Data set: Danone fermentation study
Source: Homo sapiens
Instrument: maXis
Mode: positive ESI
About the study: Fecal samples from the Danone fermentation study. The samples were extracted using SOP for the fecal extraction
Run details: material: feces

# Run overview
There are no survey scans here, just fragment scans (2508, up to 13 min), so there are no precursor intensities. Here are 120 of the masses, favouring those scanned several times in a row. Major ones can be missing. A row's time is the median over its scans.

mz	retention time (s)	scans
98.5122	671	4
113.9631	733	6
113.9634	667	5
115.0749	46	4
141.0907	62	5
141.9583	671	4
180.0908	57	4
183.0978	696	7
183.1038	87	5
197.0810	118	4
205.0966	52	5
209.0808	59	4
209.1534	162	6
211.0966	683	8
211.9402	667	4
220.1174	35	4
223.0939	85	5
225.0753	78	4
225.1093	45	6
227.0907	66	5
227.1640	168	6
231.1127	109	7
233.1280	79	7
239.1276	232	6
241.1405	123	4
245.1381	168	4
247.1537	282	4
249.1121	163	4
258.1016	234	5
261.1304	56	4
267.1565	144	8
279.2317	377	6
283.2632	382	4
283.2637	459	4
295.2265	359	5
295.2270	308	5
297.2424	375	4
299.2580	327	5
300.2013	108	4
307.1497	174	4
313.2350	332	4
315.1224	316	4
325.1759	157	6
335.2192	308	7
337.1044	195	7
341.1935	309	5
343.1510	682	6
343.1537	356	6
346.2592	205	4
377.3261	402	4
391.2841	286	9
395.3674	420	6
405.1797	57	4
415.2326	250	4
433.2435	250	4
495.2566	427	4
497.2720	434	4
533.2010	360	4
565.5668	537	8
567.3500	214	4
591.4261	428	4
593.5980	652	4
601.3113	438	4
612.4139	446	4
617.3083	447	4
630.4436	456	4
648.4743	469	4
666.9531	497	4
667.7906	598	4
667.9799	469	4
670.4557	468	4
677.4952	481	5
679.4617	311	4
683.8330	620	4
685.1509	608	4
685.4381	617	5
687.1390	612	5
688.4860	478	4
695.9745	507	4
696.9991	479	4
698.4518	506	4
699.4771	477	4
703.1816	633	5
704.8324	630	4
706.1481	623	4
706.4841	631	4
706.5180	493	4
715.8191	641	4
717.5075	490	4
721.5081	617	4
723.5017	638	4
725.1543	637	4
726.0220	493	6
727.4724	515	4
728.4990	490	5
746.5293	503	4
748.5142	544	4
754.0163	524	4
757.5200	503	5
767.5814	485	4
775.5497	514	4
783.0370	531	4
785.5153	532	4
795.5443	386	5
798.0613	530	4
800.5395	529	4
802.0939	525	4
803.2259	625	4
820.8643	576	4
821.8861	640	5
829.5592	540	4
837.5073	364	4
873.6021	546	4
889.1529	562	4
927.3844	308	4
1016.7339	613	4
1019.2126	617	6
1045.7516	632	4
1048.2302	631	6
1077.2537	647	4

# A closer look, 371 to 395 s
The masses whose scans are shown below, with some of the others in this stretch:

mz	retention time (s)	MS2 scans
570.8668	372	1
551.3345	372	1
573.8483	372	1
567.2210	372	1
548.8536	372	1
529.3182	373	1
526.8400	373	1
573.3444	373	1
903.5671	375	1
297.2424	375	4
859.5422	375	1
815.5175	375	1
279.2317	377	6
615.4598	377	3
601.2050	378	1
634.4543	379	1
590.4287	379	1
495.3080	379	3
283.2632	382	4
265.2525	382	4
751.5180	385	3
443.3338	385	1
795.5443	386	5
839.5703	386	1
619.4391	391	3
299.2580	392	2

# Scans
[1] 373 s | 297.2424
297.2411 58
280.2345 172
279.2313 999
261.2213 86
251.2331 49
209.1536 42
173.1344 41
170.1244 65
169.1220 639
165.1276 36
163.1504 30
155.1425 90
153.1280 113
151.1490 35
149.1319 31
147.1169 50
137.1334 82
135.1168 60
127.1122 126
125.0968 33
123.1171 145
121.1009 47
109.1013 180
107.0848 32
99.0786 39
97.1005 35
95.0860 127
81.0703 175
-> The ion is C18H33O3+. Estimated probability 1.00.
Assigned peaks:
- 81.0703: C6H9+
- 95.0860: C7H11+
- 109.1013: C8H13+
- 121.1009: C9H13+
- 123.1171: C9H15+
- 127.1122: C8H15O+
- 135.1168: C10H15+
- 147.1169: C11H15+
- 153.1280: C10H17O+
- 155.1425: C10H19O+
- 169.1220: C10H17O2+
- 209.1536: C13H21O2+
- 261.2213: C18H29O+
- 279.2313: C18H31O2+
- 297.2411: C18H33O3+ (precursor)

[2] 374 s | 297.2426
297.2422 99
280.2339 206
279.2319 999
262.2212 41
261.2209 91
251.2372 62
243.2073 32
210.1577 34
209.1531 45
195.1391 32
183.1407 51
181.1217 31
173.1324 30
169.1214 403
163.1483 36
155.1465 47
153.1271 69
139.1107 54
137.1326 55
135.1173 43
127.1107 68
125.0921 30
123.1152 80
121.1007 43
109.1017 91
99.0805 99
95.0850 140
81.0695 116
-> The ion is C18H33O3+. Estimated probability 1.00.
Assigned peaks:
- 81.0695: C6H9+
- 95.0850: C7H11+
- 99.0805: C6H11O+
- 109.1017: C8H13+
- 121.1007: C9H13+
- 127.1107: C8H15O+
- 135.1173: C10H15+
- 137.1326: C10H17+
- 139.1107: C9H15O+
- 153.1271: C10H17O+
- 169.1214: C10H17O2+
- 209.1531: C13H21O2+
- 251.2372: C17H31O+
- 261.2209: C18H29O+
- 279.2319: C18H31O2+
- 297.2422: C18H33O3+ (precursor)

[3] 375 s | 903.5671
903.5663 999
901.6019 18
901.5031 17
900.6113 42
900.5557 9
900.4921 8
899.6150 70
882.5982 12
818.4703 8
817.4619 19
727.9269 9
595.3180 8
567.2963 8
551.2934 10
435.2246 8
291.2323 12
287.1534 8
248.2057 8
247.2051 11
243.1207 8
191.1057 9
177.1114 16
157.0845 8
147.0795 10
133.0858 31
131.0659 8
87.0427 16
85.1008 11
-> Best ion formula, uncertain: C45H84NaO16+. This ion alone may not settle the call.

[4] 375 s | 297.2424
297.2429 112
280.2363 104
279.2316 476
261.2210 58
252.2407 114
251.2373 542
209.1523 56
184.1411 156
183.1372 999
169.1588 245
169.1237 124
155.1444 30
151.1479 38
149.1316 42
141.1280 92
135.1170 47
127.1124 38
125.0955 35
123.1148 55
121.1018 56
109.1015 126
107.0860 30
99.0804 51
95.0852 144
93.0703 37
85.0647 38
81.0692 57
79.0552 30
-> The ion is C18H33O3+. Estimated probability 0.99.
Assigned peaks:
- 81.0692: C6H9+
- 95.0852: C7H11+
- 99.0804: C6H11O+
- 109.1015: C8H13+
- 121.1018: C9H13+
- 135.1170: C10H15+
- 141.1280: C9H17O+
- 149.1316: C11H17+
- 169.1588: C11H21O+
- 183.1372: C11H19O2+
- 209.1523: C13H21O2+
- 251.2373: C17H31O+
- 261.2210: C18H29O+
- 279.2316: C18H31O2+
- 297.2429: C18H33O3+ (precursor)

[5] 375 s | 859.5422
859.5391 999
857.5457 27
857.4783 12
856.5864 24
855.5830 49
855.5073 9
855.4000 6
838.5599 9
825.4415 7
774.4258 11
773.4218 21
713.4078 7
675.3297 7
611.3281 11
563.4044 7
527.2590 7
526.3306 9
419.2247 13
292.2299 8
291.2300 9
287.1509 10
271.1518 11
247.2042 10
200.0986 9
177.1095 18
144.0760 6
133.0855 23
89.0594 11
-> Best ion formula, uncertain: C43H80NaO15+. This scan alone may not settle the call.

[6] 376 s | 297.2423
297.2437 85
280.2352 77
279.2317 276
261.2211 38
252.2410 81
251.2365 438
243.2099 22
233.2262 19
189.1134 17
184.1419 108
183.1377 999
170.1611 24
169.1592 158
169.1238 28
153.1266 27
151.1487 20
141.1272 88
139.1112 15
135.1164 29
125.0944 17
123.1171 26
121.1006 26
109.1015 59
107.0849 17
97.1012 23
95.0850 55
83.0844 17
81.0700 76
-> The ion is C18H33O3+. Estimated probability 0.99.
Assigned peaks:
- 81.0700: C6H9+
- 95.0850: C7H11+
- 109.1015: C8H13+
- 141.1272: C9H17O+
- 169.1592: C11H21O+
- 183.1377: C11H19O2+
- 251.2365: C17H31O+
- 279.2317: C18H31O2+
- 297.2437: C18H33O3+ (precursor)

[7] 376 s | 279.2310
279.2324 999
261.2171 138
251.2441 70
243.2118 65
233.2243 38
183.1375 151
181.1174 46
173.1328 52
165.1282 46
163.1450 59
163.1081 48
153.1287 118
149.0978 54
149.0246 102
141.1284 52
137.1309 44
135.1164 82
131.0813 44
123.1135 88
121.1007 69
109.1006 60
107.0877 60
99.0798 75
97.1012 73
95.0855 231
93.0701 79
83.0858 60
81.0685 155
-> The ion is C18H31O2+.

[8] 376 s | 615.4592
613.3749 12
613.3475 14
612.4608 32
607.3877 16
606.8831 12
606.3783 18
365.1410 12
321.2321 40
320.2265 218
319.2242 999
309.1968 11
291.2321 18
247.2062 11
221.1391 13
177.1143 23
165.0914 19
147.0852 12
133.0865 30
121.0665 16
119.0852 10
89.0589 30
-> The ion is C36H64NaO6+. Estimated probability 0.96. Class: Fatty Acyls.
Assigned peaks:
- 319.2242: C18H32NaO3+

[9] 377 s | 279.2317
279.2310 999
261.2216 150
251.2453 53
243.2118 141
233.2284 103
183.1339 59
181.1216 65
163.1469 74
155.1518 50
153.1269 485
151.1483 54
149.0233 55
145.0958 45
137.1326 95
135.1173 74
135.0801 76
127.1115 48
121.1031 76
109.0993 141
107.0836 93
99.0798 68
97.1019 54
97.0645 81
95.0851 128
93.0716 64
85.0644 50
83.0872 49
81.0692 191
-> The ion is C18H31O2+. Estimated probability 1.00.
Assigned peaks:
- 81.0692: C6H9+
- 85.0644: C5H9O+
- 95.0851: C7H11+
- 97.0645: C6H9O+
- 97.1019: C7H13+
- 99.0798: C6H11O+
- 127.1115: C8H15O+
- 135.0801: C9H11O+
- 135.1173: C10H15+
- 137.1326: C10H17+
- 151.1483: C11H19+
- 153.1269: C10H17O+
- 163.1469: C12H19+
- 181.1216: C11H17O2+
- 261.2216: C18H29O+
- 279.2310: C18H31O2+ (precursor)

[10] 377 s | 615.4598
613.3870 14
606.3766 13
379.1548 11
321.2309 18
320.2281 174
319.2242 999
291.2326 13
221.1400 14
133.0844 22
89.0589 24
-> The ion is C36H64NaO6+. Estimated probability 0.96.
Assigned peaks:
- 319.2242: C18H32NaO3+

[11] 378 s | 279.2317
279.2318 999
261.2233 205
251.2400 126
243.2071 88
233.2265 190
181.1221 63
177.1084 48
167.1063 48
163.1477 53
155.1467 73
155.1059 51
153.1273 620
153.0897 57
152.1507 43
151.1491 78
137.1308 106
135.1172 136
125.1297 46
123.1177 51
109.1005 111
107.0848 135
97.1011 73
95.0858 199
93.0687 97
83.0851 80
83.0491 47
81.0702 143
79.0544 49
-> The ion is C18H31O2+. Estimated probability 1.00.
Assigned peaks:
- 79.0544: C6H7+
- 81.0702: C6H9+
- 83.0491: C5H7O+
- 83.0851: C6H11+
- 95.0858: C7H11+
- 97.1011: C7H13+
- 107.0848: C8H11+
- 109.1005: C8H13+
- 135.1172: C10H15+
- 153.1273: C10H17O+
- 155.1059: C9H15O2+
- 163.1477: C12H19+
- 167.1063: C10H15O2+
- 181.1221: C11H17O2+
- 233.2265: C17H29+
- 279.2318: C18H31O2+ (precursor)

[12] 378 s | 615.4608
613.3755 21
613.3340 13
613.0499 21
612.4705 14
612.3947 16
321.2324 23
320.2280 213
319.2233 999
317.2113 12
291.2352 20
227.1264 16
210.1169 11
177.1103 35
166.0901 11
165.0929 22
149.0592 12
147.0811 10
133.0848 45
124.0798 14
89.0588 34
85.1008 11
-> The ion is C36H64NaO6+. Estimated probability 0.96.
Assigned peaks:
- 319.2233: C18H32NaO3+

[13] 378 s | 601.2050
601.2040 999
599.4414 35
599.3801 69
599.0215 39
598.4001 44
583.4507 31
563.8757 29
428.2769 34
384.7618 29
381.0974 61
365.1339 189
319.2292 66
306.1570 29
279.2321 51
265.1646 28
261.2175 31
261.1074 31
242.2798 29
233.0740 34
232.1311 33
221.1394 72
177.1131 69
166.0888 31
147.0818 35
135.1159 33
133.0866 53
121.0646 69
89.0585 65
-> Best ion formula, uncertain: C32H34NaO10+. This scan alone may not settle the call.

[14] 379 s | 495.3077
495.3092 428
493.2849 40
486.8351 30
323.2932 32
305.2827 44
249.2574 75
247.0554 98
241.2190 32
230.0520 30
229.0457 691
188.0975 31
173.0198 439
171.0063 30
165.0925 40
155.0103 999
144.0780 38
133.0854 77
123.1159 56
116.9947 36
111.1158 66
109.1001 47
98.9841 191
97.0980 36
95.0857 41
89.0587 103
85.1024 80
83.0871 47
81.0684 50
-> Likely the lipid LPG O-18:2 (C24H47O8P, [M+H]+). Estimated probability 0.73.
Assigned peaks:
- 89.0587: C4H9O2+
- 95.0857: C7H11+
- 98.9841: H4O4P+
- 109.1001: C8H13+
- 111.1158: C8H15+
- 123.1159: C9H15+
- 133.0854: C6H13O3+
- 155.0103: C3H8O5P+
- 173.0198: C3H10O6P+
- 249.2574: C18H33+
- 305.2827: C21H37O+
- 495.3092: C24H48O8P+ (precursor)

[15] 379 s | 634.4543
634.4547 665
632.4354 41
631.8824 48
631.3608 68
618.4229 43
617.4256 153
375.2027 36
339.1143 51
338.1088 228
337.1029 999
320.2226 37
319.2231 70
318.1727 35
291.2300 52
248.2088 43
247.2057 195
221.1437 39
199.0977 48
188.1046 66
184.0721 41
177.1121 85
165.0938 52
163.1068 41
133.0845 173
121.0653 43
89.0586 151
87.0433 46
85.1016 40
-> Best ion formula, uncertain: C33H64NO10+. This scan alone may not settle the call.

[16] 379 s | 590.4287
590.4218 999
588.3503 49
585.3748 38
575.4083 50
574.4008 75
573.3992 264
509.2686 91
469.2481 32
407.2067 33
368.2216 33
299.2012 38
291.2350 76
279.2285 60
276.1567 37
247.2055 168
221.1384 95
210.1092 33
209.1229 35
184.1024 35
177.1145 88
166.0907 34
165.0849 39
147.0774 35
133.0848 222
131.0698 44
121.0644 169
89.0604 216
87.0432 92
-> Best ion formula, uncertain: C31H60NO9+. This scan alone may not settle the call. Estimated probability 0.81.
Assigned peaks:
- 87.0432: C4H7O2+
- 121.0644: C8H9O+
- 131.0698: C6H11O3+
- 247.2055: C17H27O+
- 299.2012: C20H27O2+
- 573.3992: C31H57O9+
- 590.4218: C31H60NO9+ (precursor)

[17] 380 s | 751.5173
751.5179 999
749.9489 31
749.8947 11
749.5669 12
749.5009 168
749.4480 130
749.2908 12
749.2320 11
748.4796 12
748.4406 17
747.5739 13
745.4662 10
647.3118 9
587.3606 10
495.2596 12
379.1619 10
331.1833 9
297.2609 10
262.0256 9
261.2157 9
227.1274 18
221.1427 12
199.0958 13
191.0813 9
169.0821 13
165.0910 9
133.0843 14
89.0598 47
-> Best ion formula, uncertain: C37H76NaO13+. This ion alone may not settle the call.

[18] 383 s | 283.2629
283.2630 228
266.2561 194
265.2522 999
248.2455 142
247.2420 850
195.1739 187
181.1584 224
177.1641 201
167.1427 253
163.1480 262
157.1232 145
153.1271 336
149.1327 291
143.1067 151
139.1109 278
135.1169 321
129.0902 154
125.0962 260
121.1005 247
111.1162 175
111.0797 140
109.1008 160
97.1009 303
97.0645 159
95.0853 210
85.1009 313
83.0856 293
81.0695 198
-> The ion is C18H35O2+. Estimated probability 1.00.
Assigned peaks:
- 81.0695: C6H9+
- 83.0856: C6H11+
- 85.1009: C6H13+
- 95.0853: C7H11+
- 97.0645: C6H9O+
- 97.1009: C7H13+
- 109.1008: C8H13+
- 111.0797: C7H11O+
- 111.1162: C8H15+
- 121.1005: C9H13+
- 125.0962: C8H13O+
- 129.0902: C7H13O2+
- 135.1169: C10H15+
- 139.1109: C9H15O+
- 143.1067: C8H15O2+
- 149.1327: C11H17+
- 153.1271: C10H17O+
- 167.1427: C11H19O+
- 181.1584: C12H21O+
- 195.1739: C13H23O+
- 247.2420: C18H31+
- 265.2522: C18H33O+
- 283.2630: C18H35O2+ (precursor)

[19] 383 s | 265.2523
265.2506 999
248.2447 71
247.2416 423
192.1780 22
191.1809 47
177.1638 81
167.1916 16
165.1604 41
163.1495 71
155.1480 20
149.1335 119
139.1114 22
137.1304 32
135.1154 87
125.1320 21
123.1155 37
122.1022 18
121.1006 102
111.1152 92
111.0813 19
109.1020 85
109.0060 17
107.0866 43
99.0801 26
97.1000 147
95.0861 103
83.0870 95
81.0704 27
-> The ion is C18H33O+. This scan alone may not settle the call.

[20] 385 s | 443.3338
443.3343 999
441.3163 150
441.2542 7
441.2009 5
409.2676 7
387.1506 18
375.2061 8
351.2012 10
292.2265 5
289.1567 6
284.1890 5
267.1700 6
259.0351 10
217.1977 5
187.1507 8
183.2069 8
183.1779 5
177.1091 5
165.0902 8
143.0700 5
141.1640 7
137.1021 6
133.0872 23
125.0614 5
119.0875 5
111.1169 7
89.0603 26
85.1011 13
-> The ion is C23H48NaO6+. This ion alone may not settle the call.

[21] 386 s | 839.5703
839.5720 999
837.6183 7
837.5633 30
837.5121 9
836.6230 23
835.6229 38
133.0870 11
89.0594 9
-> Best ion formula, uncertain: C41H84NaO15+. This ion alone may not settle the call.

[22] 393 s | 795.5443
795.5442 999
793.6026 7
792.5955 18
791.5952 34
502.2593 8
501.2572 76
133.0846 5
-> Best ion formula, uncertain: C39H80NaO14+. This ion alone may not settle the call.

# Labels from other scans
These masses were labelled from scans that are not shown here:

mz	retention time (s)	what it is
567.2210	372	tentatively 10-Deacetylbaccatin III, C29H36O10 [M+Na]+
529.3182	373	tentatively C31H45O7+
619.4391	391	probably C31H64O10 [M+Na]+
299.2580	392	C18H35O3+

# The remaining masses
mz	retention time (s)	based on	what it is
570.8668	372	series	probably a PEG-type polymer or detergent, one of a series 44.026 Da apart in neutral mass
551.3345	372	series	probably a PEG-type polymer or detergent, one of a series 44.026 Da apart in neutral mass
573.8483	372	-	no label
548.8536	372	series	probably a PEG-type polymer or detergent, one of a series 44.026 Da apart in neutral mass
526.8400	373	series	probably a PEG-type polymer or detergent, one of a series 44.026 Da apart in neutral mass
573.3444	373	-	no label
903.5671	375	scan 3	tentatively C45H84NaO16+
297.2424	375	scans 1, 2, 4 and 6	C18H33O3+
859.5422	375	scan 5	tentatively C43H80NaO15+
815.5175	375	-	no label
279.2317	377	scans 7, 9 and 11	probably C18H31O2+
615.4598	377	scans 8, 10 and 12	C36H64NaO6+
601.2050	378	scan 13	tentatively C32H34NaO10+
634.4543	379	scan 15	tentatively C33H64NO10+
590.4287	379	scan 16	tentatively C31H60NO9+
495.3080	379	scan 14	likely LPG O-18:2, C24H47O8P [M+H]+
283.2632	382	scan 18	C18H35O2+
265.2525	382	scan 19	probably C18H33O+
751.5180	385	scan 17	tentatively C37H76NaO13+
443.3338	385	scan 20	probably C23H48NaO6+
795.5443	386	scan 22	tentatively C39H80NaO14+
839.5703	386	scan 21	tentatively C41H84NaO15+